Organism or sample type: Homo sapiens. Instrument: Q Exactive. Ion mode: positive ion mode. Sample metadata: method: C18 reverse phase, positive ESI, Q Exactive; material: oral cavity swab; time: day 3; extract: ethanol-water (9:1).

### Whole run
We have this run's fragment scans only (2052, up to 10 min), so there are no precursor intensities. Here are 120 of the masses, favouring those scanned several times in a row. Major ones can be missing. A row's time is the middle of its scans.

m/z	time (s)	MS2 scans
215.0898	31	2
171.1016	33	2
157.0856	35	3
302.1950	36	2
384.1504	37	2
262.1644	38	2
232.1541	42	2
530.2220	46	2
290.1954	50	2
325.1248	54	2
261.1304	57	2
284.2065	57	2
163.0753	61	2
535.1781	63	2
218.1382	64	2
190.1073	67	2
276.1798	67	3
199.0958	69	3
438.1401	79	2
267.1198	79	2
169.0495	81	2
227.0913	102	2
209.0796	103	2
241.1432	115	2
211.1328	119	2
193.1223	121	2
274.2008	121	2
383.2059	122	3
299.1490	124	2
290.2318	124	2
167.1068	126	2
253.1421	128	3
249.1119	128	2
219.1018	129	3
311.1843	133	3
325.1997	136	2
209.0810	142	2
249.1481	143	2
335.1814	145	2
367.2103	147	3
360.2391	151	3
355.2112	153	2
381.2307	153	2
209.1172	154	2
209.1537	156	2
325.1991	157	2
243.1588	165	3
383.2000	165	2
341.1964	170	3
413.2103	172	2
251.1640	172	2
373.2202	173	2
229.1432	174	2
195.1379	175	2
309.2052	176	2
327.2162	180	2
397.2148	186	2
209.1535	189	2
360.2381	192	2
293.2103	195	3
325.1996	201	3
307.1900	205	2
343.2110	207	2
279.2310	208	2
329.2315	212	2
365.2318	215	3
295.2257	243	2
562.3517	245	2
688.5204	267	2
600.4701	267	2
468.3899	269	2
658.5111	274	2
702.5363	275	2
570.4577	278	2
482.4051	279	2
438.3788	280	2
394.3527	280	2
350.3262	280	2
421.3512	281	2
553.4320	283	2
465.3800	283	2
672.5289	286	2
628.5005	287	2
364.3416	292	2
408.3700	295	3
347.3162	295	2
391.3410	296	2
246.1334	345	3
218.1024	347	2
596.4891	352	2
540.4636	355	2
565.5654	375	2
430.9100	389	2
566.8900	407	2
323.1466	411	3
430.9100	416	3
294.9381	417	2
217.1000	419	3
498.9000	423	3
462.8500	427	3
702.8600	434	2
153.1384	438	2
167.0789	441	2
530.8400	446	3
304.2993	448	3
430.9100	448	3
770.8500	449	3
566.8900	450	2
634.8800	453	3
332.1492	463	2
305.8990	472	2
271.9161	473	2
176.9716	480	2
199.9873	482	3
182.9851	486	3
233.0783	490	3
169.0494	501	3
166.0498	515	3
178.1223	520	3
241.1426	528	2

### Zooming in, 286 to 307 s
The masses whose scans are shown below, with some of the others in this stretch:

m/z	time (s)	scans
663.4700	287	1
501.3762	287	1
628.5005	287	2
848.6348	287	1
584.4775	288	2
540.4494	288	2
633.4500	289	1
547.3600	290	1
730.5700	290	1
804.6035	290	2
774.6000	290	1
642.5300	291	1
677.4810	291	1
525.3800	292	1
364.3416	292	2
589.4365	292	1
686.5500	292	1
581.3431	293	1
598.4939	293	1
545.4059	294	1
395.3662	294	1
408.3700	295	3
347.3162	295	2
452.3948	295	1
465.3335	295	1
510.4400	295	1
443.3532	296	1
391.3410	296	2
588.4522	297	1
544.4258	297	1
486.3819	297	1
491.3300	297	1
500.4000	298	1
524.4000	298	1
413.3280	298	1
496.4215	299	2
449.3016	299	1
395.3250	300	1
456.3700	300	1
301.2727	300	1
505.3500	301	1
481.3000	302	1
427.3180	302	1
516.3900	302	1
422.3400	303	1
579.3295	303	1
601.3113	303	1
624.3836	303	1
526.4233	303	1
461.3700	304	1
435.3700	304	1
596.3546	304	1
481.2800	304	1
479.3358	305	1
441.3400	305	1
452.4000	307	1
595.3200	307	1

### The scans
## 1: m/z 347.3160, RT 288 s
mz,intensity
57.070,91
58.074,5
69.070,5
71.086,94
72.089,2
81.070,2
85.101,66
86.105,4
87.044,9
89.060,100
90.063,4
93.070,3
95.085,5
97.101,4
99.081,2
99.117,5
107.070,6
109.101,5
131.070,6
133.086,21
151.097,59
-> Best ion formula, uncertain: C20H43O4+. (p = 0.70).
Peaks: 57.070 C4H9+ | 69.070 C5H9+ | 71.086 C5H11+ | 85.101 C6H13+ | 87.044 C4H7O2+ | 95.085 C7H11+ | 97.101 C7H13+ | 99.117 C7H15+ | 107.070 C4H11O3+ | 109.101 C8H13+ | 131.070 C6H11O3+ | 151.097 C6H15O4+
Possible structures for C20H42O4 [M+H]+ (probability): 2-[2-(2-tetradecoxyethoxy)ethoxy]ethanol, CCCCCCCCCCCCCCOCCOCCOCCO 0.43 | none of these 0.57

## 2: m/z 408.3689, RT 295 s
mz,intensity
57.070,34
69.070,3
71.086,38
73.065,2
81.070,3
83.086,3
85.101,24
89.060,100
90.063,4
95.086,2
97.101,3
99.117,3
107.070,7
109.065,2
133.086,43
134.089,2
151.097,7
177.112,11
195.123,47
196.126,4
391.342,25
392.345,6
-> [M+NH4]+ of C22H46O5; a weak lead is 2-[2-[2-(2-tetradecoxyethoxy)ethoxy]ethoxy]ethanol, CCCCCCCCCCCCCCOCCOCCOCCOCCO or something close to it. (p = 0.69).
Peaks: 57.070 C4H9+ | 71.086 C5H11+ | 85.101 C6H13+ | 107.070 C4H11O3+ | 151.097 C6H15O4+ | 195.123 C8H19O5+ | 391.342 C22H47O5+ (NH3 lost)

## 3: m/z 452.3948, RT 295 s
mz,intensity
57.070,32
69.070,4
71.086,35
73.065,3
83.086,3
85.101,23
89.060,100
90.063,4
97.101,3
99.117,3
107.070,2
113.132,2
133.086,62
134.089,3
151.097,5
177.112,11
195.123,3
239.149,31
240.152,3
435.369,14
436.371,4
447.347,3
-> [M+NH4]+ of C24H50O6; a weak lead is CCCCCCCCCCCCCCOCCOCCOCCOCCOCCO or something close to it. This scan alone may not settle the call. (p = 0.50).
Peaks: 57.070 C4H9+ | 71.086 C5H11+ | 85.101 C6H13+ | 151.097 C6H15O4+ | 239.149 C10H23O6+ | 435.369 C24H51O6+ (NH3 lost)

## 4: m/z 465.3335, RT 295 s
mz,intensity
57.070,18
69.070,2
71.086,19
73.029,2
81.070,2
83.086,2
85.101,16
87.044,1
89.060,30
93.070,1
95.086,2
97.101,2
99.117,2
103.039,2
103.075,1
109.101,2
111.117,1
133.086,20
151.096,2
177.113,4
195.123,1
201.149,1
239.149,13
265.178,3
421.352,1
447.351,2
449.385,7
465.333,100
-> Formula candidates: C24H50O6P+ 0.29. Fragments with one fitting formula: 109.101 C8H13+, 103.039 C4H7O3+, 99.117 C7H15+, 97.101 C7H13+, 95.086 C7H11+, 89.060 C4H9O2+, 85.101 C6H13+, 83.086 C6H11+, 81.070 C6H9+, 73.029 C3H5O2+, 71.086 C5H11+, 69.070 C5H9+, 57.070 C4H9+.

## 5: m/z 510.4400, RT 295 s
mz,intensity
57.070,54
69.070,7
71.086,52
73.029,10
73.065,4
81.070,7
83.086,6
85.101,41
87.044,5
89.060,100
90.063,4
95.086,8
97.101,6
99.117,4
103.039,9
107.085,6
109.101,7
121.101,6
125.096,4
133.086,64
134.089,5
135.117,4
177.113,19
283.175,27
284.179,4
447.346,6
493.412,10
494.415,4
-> [M+NH4]+ of C27H56O7; a weak lead is CCCCCCCCCCCCCCCOCCOCCOCCOCCOCCOCCO or something close to it. (p = 0.52). Likely class: Organooxygen compounds. This scan alone may not settle the call.
Peaks: 57.070 C4H9+ | 69.070 C5H9+ | 71.086 C5H11+ | 73.029 C3H5O2+ | 73.065 C4H9O+ | 81.070 C6H9+ | 83.086 C6H11+ | 85.101 C6H13+ | 87.044 C4H7O2+ | 95.086 C7H11+ | 97.101 C7H13+ | 99.117 C7H15+ | 103.039 C4H7O3+ | 107.085 C8H11+ | 109.101 C8H13+ | 135.117 C10H15+ | 283.175 C12H27O7+ | 493.412 C27H57O7+ (NH3 lost)
Possible structures for C27H56O7 [M+NH4]+ (probability): CCCCCCCCCCCCCCCOCCOCCOCCOCCOCCOCCO 0.32 | CCCCCCCCCCCCOCCOCCOCCOCCOCCOCCOC(C)C 0.05 | none of these 0.63

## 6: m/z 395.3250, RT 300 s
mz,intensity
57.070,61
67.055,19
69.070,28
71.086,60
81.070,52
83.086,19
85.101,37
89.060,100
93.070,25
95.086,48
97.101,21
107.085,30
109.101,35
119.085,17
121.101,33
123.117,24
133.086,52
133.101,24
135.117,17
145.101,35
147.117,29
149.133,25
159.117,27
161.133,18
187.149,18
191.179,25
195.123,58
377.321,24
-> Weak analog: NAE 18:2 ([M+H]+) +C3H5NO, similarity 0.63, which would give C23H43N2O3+. Fragments with one fitting formula: 161.133 C12H17+, 159.117 C12H15+, 149.133 C11H17+, 147.117 C11H15+, 145.101 C11H13+, 135.117 C10H15+, 123.117 C9H15+, 109.101 C8H13+, 107.085 C8H11+, 97.101 C7H13+, 95.086 C7H11+, 93.070 C7H9+, 89.060 C4H9O2+, 85.101 C6H13+, 83.086 C6H11+, 81.070 C6H9+, 71.086 C5H11+, 69.070 C5H9+, 67.055 C5H7+, 57.070 C4H9+.

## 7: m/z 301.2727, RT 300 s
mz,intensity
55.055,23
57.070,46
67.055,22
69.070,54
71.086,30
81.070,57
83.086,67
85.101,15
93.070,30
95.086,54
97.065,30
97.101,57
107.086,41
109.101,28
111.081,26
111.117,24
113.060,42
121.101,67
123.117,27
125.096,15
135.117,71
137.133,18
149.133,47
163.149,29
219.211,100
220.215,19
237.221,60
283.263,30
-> Likely formula C18H36O3 ([M+H]+, ion C18H37O3+). (p = 0.99). Likely class: Fatty Acyls.
Peaks: 55.055 C4H7+ | 57.070 C4H9+ | 67.055 C5H7+ | 69.070 C5H9+ | 71.086 C5H11+ | 81.070 C6H9+ | 83.086 C6H11+ | 85.101 C6H13+ | 93.070 C7H9+ | 95.086 C7H11+ | 97.065 C6H9O+ | 97.101 C7H13+ | 107.086 C8H11+ | 109.101 C8H13+ | 111.081 C7H11O+ | 111.117 C8H15+ | 113.060 C6H9O2+ | 123.117 C9H15+ | 135.117 C10H15+ | 137.133 C10H17+ | 149.133 C11H17+ | 163.149 C12H19+ | 219.211 C16H27+ | 237.221 C16H29O+ | 283.263 C18H35O2+ (H2O lost)
Possible structures for C18H36O3 [M+H]+ (probability): ethyl 10-hydroxyhexadecanoate, CCCCCCC(O)CCCCCCCCC(=O)OCC 0.09 | ethyl 9-hydroxyhexadecanoate, CCCCCCCC(O)CCCCCCCC(=O)OCC 0.05 | none of these 0.86

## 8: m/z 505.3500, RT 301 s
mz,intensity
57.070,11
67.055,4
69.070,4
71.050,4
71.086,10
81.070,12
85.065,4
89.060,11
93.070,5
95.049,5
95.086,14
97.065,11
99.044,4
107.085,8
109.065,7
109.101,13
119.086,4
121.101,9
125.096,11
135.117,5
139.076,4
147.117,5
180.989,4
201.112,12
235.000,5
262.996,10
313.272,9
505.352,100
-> Best ion formula, uncertain: C30H49O6+. This scan alone may not settle the call. (p = 0.73).
Peaks: 57.070 C4H9+ | 67.055 C5H7+ | 69.070 C5H9+ | 71.050 C4H7O+ | 71.086 C5H11+ | 81.070 C6H9+ | 85.065 C5H9O+ | 93.070 C7H9+ | 95.049 C6H7O+ | 95.086 C7H11+ | 97.065 C6H9O+ | 99.044 C5H7O2+ | 107.085 C8H11+ | 109.065 C7H9O+ | 109.101 C8H13+ | 119.086 C9H11+ | 135.117 C10H15+ | 139.076 C8H11O2+ | 147.117 C11H15+ | 201.112 C10H17O4+ | 313.272 C19H37O3+ | 505.352 C30H49O6+ precursor

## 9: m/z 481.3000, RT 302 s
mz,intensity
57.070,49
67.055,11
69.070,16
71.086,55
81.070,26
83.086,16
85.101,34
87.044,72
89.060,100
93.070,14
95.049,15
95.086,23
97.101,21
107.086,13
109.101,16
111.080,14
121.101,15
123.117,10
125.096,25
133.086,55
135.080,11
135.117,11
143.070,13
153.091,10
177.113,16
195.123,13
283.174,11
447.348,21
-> Formula candidates: C23H45O10+ 0.13. Fragments with one fitting formula: 135.117 C10H15+, 123.117 C9H15+, 109.101 C8H13+, 107.086 C8H11+, 97.101 C7H13+, 95.086 C7H11+, 93.070 C7H9+, 89.060 C4H9O2+, 87.044 C4H7O2+, 85.101 C6H13+, 83.086 C6H11+, 81.070 C6H9+, 71.086 C5H11+, 69.070 C5H9+, 67.055 C5H7+, 57.070 C4H9+.

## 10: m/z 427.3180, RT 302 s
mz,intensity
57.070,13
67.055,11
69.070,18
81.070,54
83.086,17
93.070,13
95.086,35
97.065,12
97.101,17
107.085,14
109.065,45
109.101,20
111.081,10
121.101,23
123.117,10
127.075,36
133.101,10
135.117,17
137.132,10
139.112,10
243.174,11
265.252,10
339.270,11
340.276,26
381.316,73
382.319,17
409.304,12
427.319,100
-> Ion formula C28H43O3+; adduct and structure open. This scan alone may not settle the call. (p = 0.90).
Peaks: 57.070 C4H9+ | 67.055 C5H7+ | 69.070 C5H9+ | 81.070 C6H9+ | 83.086 C6H11+ | 93.070 C7H9+ | 95.086 C7H11+ | 97.065 C6H9O+ | 97.101 C7H13+ | 107.085 C8H11+ | 109.065 C7H9O+ | 109.101 C8H13+ | 111.081 C7H11O+ | 123.117 C9H15+ | 127.075 C7H11O2+ | 135.117 C10H15+ | 137.132 C10H17+ | 139.112 C9H15O+ | 243.174 C17H23O+ | 265.252 C18H33O+ | 339.270 C24H35O+ (C4H8O2 lost) | 381.316 C27H41O+ (CH2O2 lost) | 427.319 C28H43O3+ precursor

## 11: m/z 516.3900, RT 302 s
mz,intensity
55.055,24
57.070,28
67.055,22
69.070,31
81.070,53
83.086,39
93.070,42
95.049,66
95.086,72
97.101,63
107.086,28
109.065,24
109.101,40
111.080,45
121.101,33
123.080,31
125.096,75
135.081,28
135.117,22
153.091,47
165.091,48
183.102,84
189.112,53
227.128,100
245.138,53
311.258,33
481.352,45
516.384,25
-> Best ion formula, uncertain: C28H54NO7+.
Peaks: 55.055 C4H7+ | 57.070 C4H9+ | 67.055 C5H7+ | 69.070 C5H9+ | 81.070 C6H9+ | 83.086 C6H11+ | 93.070 C7H9+ | 95.049 C6H7O+ | 95.086 C7H11+ | 97.101 C7H13+ | 107.086 C8H11+ | 109.065 C7H9O+ | 109.101 C8H13+ | 111.080 C7H11O+ | 135.117 C10H15+ | 153.091 C9H13O2+ | 165.091 C10H13O2+ | 183.102 C10H15O3+ | 189.112 C9H17O4+ | 227.128 C12H19O4+ | 245.138 C12H21O5+ | 311.258 C19H35O3+ | 481.352 C28H49O6+ (H2O + NH3 lost) | 516.384 C28H54NO7+ precursor

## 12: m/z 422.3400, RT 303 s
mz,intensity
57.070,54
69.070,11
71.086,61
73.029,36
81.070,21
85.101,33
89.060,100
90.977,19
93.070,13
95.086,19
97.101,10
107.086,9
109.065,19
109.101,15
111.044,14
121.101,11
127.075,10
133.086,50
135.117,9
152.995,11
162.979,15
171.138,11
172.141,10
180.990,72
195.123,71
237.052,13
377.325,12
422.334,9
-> Fragments with one fitting formula: 135.117 C10H15+, 109.101 C8H13+, 107.086 C8H11+, 97.101 C7H13+, 95.086 C7H11+, 93.070 C7H9+, 89.060 C4H9O2+, 85.101 C6H13+, 81.070 C6H9+, 73.029 C3H5O2+, 71.086 C5H11+, 69.070 C5H9+, 57.070 C4H9+.

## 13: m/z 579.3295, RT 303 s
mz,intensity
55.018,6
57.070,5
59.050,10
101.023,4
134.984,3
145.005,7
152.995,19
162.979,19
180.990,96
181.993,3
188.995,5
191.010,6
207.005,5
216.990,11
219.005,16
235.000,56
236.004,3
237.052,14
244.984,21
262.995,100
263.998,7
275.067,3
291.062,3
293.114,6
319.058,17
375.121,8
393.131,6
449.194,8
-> Best ion formula, uncertain: C28H52O10P+. (p = 0.67).
Peaks: 55.018 C3H3O+ | 57.070 C4H9+ | 59.050 C3H7O+ | 145.005 C5H6O3P+ | 152.995 C3H6O5P+ | 162.979 C4H4O5P+ | 180.990 C4H6O6P+ | 188.995 C6H6O5P+ | 191.010 C6H8O5P+ | 207.005 C6H8O6P+ | 216.990 C7H6O6P+ | 219.005 C7H8O6P+ | 235.000 C7H8O7P+ | 237.052 C8H14O6P+ | 244.984 C8H6O7P+ | 262.995 C8H8O8P+ | 393.131 C16H26O9P+ | 449.194 C20H34O9P+

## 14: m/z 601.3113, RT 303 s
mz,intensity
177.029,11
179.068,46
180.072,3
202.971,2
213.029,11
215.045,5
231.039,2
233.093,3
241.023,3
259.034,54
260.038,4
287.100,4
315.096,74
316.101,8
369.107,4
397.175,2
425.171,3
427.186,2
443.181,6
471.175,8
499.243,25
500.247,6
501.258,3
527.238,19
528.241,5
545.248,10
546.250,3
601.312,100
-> Likely formula C28H51O10P ([M+Na]+, ion C28H51NaO10P+). (p = 0.84).
Peaks: 177.029 C4H11NaO4P+ | 179.068 C8H12NaO3+ | 213.029 C7H11NaO4P+ | 215.045 C7H13NaO4P+ | 241.023 C8H11NaO5P+ | 259.034 C8H13NaO6P+ | 369.107 C15H23NaO7P+ | 443.181 C19H33NaO8P+ | 471.175 C20H33NaO9P+ | 527.238 C24H41NaO9P+ (C4H10O lost) | 545.248 C24H43NaO10P+ (C4H8 lost) | 601.312 C28H51NaO10P+ precursor

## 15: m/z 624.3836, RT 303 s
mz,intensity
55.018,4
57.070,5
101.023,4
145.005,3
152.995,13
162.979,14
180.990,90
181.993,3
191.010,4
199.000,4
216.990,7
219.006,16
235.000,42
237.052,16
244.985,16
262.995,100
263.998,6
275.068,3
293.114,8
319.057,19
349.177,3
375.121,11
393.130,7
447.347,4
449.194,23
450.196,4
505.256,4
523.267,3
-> Best ion formula, uncertain: C30H59NO10P+. (p = 0.67).
Peaks: 57.070 C4H9+ | 152.995 C3H6O5P+ | 162.979 C4H4O5P+ | 180.990 C4H6O6P+ | 191.010 C6H8O5P+ | 216.990 C7H6O6P+ | 219.006 C7H8O6P+ | 235.000 C7H8O7P+ | 237.052 C8H14O6P+ | 244.985 C8H6O7P+ | 262.995 C8H8O8P+ | 293.114 C12H22O6P+ | 447.347 C28H47O4+

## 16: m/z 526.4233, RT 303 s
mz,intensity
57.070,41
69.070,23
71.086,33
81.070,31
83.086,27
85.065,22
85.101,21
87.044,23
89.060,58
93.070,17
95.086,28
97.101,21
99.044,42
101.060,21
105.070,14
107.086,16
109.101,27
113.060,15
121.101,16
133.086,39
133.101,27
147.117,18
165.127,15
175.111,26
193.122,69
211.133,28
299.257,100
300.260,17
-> Fragments with one fitting formula: 109.101 C8H13+, 107.086 C8H11+, 105.070 C8H9+, 97.101 C7H13+, 95.086 C7H11+, 93.070 C7H9+, 89.060 C4H9O2+, 87.044 C4H7O2+, 85.101 C6H13+, 83.086 C6H11+, 81.070 C6H9+, 71.086 C5H11+, 69.070 C5H9+, 57.070 C4H9+.

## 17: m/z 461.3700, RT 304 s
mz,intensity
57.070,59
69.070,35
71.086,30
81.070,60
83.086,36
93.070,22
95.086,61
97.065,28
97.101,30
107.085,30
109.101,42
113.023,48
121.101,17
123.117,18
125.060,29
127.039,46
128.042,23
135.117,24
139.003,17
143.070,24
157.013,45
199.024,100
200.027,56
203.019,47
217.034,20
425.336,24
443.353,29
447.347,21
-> Fragments with one fitting formula: 123.117 C9H15+, 113.023 C5H5O3+, 109.101 C8H13+, 107.085 C8H11+, 97.101 C7H13+, 95.086 C7H11+, 93.070 C7H9+, 83.086 C6H11+, 81.070 C6H9+, 71.086 C5H11+, 69.070 C5H9+, 57.070 C4H9+.

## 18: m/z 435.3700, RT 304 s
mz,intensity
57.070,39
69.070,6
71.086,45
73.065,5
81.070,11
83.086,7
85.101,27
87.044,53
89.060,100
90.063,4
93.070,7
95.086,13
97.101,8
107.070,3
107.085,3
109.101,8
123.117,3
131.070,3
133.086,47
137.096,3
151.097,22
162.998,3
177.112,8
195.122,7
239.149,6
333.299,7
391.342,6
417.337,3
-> Best ion formula, uncertain: C24H51O6+. (p = 0.55).
Peaks: 57.070 C4H9+ | 69.070 C5H9+ | 71.086 C5H11+ | 73.065 C4H9O+ | 81.070 C6H9+ | 83.086 C6H11+ | 85.101 C6H13+ | 87.044 C4H7O2+ | 93.070 C7H9+ | 95.086 C7H11+ | 97.101 C7H13+ | 109.101 C8H13+ | 151.097 C6H15O4+ | 195.122 C8H19O5+ | 239.149 C10H23O6+ | 333.299 C19H41O4+ | 391.342 C22H47O5+ (C2H4O lost)
Possible structures for C24H50O6 [M+H]+ (probability): CCCCCCCCCCCCCCOCCOCCOCCOCCOCCO 0.43 | none of these 0.57

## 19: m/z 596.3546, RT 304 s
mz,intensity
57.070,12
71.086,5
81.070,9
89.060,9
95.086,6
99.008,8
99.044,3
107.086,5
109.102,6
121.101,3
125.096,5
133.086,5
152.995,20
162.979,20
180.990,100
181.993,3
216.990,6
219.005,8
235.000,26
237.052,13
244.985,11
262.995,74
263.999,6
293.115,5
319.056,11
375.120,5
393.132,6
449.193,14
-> Comes out with scan 14, and together they fit one molecule, C28H51O10P, as [M+Na]+ there and [M+NH4]+ here. So this ion is probably C28H55NO10P+.
Peaks: 57.070 C4H9+ | 71.086 C5H11+ | 81.070 C6H9+ | 89.060 C4H9O2+ | 95.086 C7H11+ | 99.008 C4H3O3+ | 107.086 C8H11+ | 109.102 C8H13+ | 152.995 C3H6O5P+ | 162.979 C4H4O5P+ | 180.990 C4H6O6P+ | 216.990 C7H6O6P+ | 219.005 C7H8O6P+ | 235.000 C7H8O7P+ | 237.052 C8H14O6P+ | 244.985 C8H6O7P+ | 262.995 C8H8O8P+
Possible structures for C28H51O10P [M+NH4]+ (probability): CCCCOC(=O)CC(C(=O)OCCCC)P(=O)(OCCCC)C(CC(=O)OCCCC)C(=O)OCCCC (in silico) 0.16 | none of these 0.84

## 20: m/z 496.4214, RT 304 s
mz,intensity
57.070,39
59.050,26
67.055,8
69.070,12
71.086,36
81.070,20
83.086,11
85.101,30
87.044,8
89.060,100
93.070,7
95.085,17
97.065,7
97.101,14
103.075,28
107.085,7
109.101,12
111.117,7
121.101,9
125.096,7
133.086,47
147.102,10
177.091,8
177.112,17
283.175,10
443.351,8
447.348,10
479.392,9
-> [M+NH4]+ of C26H54O7; a weak lead is 3,6,9,12,15,18-Hexaoxadotriacontan-1-ol, CCCCCCCCCCCCCCOCCOCCOCCOCCOCCOCCO or something close to it. (p = 0.64).
Peaks: 57.070 C4H9+ | 59.050 C3H7O+ | 67.055 C5H7+ | 69.070 C5H9+ | 71.086 C5H11+ | 81.070 C6H9+ | 83.086 C6H11+ | 85.101 C6H13+ | 87.044 C4H7O2+ | 93.070 C7H9+ | 95.085 C7H11+ | 97.065 C6H9O+ | 97.101 C7H13+ | 103.075 C5H11O2+ | 107.085 C8H11+ | 109.101 C8H13+ | 111.117 C8H15+ | 147.102 C7H15O3+ | 177.091 C11H13O2+ | 283.175 C12H27O7+ | 479.392 C26H55O7+ (NH3 lost)

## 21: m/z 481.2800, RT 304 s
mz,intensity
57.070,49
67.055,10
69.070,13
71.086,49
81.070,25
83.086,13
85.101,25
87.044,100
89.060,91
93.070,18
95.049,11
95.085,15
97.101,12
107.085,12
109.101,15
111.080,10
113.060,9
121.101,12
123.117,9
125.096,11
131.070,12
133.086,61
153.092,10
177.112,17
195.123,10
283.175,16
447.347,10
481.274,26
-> Likely formula C24H42O8 ([M+Na]+, ion C24H42NaO8+). (p = 0.81). Likely class: Carboxylic acids and derivatives. Another ion of the same compound would help confirm this.
Peaks: 57.070 C4H9+ | 67.055 C5H7+ | 69.070 C5H9+ | 71.086 C5H11+ | 81.070 C6H9+ | 83.086 C6H11+ | 85.101 C6H13+ | 87.044 C4H7O2+ | 89.060 C4H9O2+ | 93.070 C7H9+ | 95.049 C6H7O+ | 95.085 C7H11+ | 97.101 C7H13+ | 107.085 C8H11+ | 109.101 C8H13+ | 111.080 C7H11O+ | 113.060 C6H9O2+ | 123.117 C9H15+ | 131.070 C6H11O3+ | 153.092 C9H13O2+ | 177.112 C8H17O4+ | 195.123 C8H19O5+ | 283.175 C12H27O7+ | 481.274 C24H42NaO8+ precursor

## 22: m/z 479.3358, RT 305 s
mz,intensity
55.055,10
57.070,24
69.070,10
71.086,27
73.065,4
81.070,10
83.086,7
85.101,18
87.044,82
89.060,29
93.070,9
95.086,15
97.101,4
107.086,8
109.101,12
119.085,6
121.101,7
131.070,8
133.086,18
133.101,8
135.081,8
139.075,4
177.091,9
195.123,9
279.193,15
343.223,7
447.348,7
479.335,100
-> Formula candidates: C28H47O6+ 0.46. Fragments with one fitting formula: 119.085 C9H11+, 109.101 C8H13+, 107.086 C8H11+, 95.086 C7H11+, 93.070 C7H9+, 89.060 C4H9O2+, 87.044 C4H7O2+, 85.101 C6H13+, 83.086 C6H11+, 81.070 C6H9+, 71.086 C5H11+, 69.070 C5H9+, 57.070 C4H9+, 55.055 C4H7+.

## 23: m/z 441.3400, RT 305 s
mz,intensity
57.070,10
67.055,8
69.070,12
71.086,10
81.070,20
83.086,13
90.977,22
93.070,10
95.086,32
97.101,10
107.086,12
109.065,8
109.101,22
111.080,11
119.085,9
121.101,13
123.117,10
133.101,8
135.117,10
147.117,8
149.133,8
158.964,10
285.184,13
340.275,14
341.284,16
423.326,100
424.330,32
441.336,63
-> Likely formula C29H44O3 ([M+H]+, ion C29H45O3+). This scan alone may not settle the call. (p = 0.72).
Peaks: 57.070 C4H9+ | 67.055 C5H7+ | 69.070 C5H9+ | 71.086 C5H11+ | 81.070 C6H9+ | 83.086 C6H11+ | 93.070 C7H9+ | 95.086 C7H11+ | 97.101 C7H13+ | 107.086 C8H11+ | 109.065 C7H9O+ | 109.101 C8H13+ | 111.080 C7H11O+ | 119.085 C9H11+ | 123.117 C9H15+ | 135.117 C10H15+ | 147.117 C11H15+ | 149.133 C11H17+ | 285.184 C19H25O2+ | 341.284 C24H37O+ | 423.326 C29H43O2+ (H2O lost) | 441.336 C29H45O3+ precursor

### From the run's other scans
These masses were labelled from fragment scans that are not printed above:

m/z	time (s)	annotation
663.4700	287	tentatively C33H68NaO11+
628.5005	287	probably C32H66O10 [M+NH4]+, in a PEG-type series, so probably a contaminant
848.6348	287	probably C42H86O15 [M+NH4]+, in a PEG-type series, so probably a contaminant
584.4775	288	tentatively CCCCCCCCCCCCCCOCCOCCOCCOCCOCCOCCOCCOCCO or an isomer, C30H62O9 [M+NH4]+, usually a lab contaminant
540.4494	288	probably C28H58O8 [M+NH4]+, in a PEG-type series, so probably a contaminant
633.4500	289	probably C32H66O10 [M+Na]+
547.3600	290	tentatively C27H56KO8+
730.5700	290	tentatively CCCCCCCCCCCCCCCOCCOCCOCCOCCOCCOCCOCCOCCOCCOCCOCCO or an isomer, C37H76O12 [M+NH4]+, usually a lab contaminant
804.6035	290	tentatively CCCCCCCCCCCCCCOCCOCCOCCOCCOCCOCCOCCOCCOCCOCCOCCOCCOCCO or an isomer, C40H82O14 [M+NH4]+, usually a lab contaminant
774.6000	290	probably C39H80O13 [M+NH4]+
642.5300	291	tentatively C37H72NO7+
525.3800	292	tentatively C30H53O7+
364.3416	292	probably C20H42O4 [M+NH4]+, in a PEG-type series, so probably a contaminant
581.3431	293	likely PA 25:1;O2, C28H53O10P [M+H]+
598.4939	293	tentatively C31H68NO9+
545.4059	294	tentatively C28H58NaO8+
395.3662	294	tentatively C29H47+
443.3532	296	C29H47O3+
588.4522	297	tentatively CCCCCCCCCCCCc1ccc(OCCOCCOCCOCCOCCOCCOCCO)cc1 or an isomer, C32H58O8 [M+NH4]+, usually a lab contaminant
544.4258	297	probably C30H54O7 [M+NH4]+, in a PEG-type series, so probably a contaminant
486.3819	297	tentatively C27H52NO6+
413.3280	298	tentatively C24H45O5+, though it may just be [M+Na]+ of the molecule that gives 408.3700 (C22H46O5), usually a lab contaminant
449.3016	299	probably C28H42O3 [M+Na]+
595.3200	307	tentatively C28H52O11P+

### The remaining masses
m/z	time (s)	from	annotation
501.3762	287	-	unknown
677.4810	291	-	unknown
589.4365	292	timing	probably [M+Na]+ of the molecule that gives 584.4775 (tentatively CCCCCCCCCCCCCCOCCOCCOCCOCCOCCOCCOCCOCCO or an isomer), usually a lab contaminant
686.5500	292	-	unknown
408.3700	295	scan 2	tentatively 2-[2-[2-(2-tetradecoxyethoxy)ethoxy]ethoxy]ethanol or an isomer, C22H46O5 [M+NH4]+, usually a lab contaminant
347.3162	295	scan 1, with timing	probably [M+H]+ of the molecule that gives 364.3416 (C20H42O4), in a PEG-type series, so probably a contaminant
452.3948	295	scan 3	tentatively CCCCCCCCCCCCCCOCCOCCOCCOCCOCCO or an isomer, C24H50O6 [M+NH4]+, usually a lab contaminant
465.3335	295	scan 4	unknown
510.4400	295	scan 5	tentatively CCCCCCCCCCCCCCCOCCOCCOCCOCCOCCOCCO or an isomer, C27H56O7 [M+NH4]+, usually a lab contaminant
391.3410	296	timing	probably [M+H]+ of the molecule that gives 408.3700 (C22H46O5), usually a lab contaminant
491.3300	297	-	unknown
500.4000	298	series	likely an ethoxylated polymer, in a series 44.026 Da apart in neutral mass
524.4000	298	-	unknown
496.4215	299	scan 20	tentatively 3,6,9,12,15,18-Hexaoxadotriacontan-1-ol or an isomer, C26H54O7 [M+NH4]+, usually a lab contaminant
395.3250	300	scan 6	unknown
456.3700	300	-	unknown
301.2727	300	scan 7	probably C18H36O3 [M+H]+
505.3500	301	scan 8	tentatively C30H49O6+
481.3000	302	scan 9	unknown
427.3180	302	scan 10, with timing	probably [M+H]+ of the molecule that gives 449.3016 (C28H42O3)
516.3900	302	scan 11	tentatively C28H54NO7+
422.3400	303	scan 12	unknown
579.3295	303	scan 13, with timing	probably [M+H]+ of the molecule that gives 596.3546 (C28H51O10P)
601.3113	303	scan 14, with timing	probably [M+Na]+ of the molecule that gives 596.3546 (C28H51O10P)
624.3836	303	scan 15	tentatively C30H59NO10P+
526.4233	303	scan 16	unknown
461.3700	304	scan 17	unknown
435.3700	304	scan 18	tentatively C24H51O6+
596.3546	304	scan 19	probably C28H51O10P [M+NH4]+
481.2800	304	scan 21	probably C24H42O8 [M+Na]+
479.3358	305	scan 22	unknown
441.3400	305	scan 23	probably C29H44O3 [M+H]+
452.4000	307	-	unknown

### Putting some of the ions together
- At 288 s, 2 masses probably come from one molecule, tentatively CCCCCCCCCCCCCCOCCOCCOCCOCCOCCOCCOCCOCCO or an isomer (C30H62O9), usually a lab contaminant: 584.4775 [M+NH4]+ and 589.4365 [M+Na]+.
- At 292 s, 2 masses probably come from one molecule, C20H42O4, in a PEG-type series, so probably a contaminant: 364.3416 [M+NH4]+ and 347.3162 [M+H]+.
- At 295 s, 2 masses probably come from one molecule, tentatively 2-[2-[2-(2-tetradecoxyethoxy)ethoxy]ethoxy]ethanol or an isomer (C22H46O5), usually a lab contaminant: 408.3700 [M+NH4]+ and 391.3410 [M+H]+.
- At 299 s, 2 masses probably come from one molecule, C28H42O3: 449.3016 [M+Na]+ and 427.3180 [M+H]+.
- At 304 s, 3 masses probably come from one molecule, C28H51O10P: 596.3546 [M+NH4]+, 579.3295 [M+H]+ and 601.3113 [M+Na]+.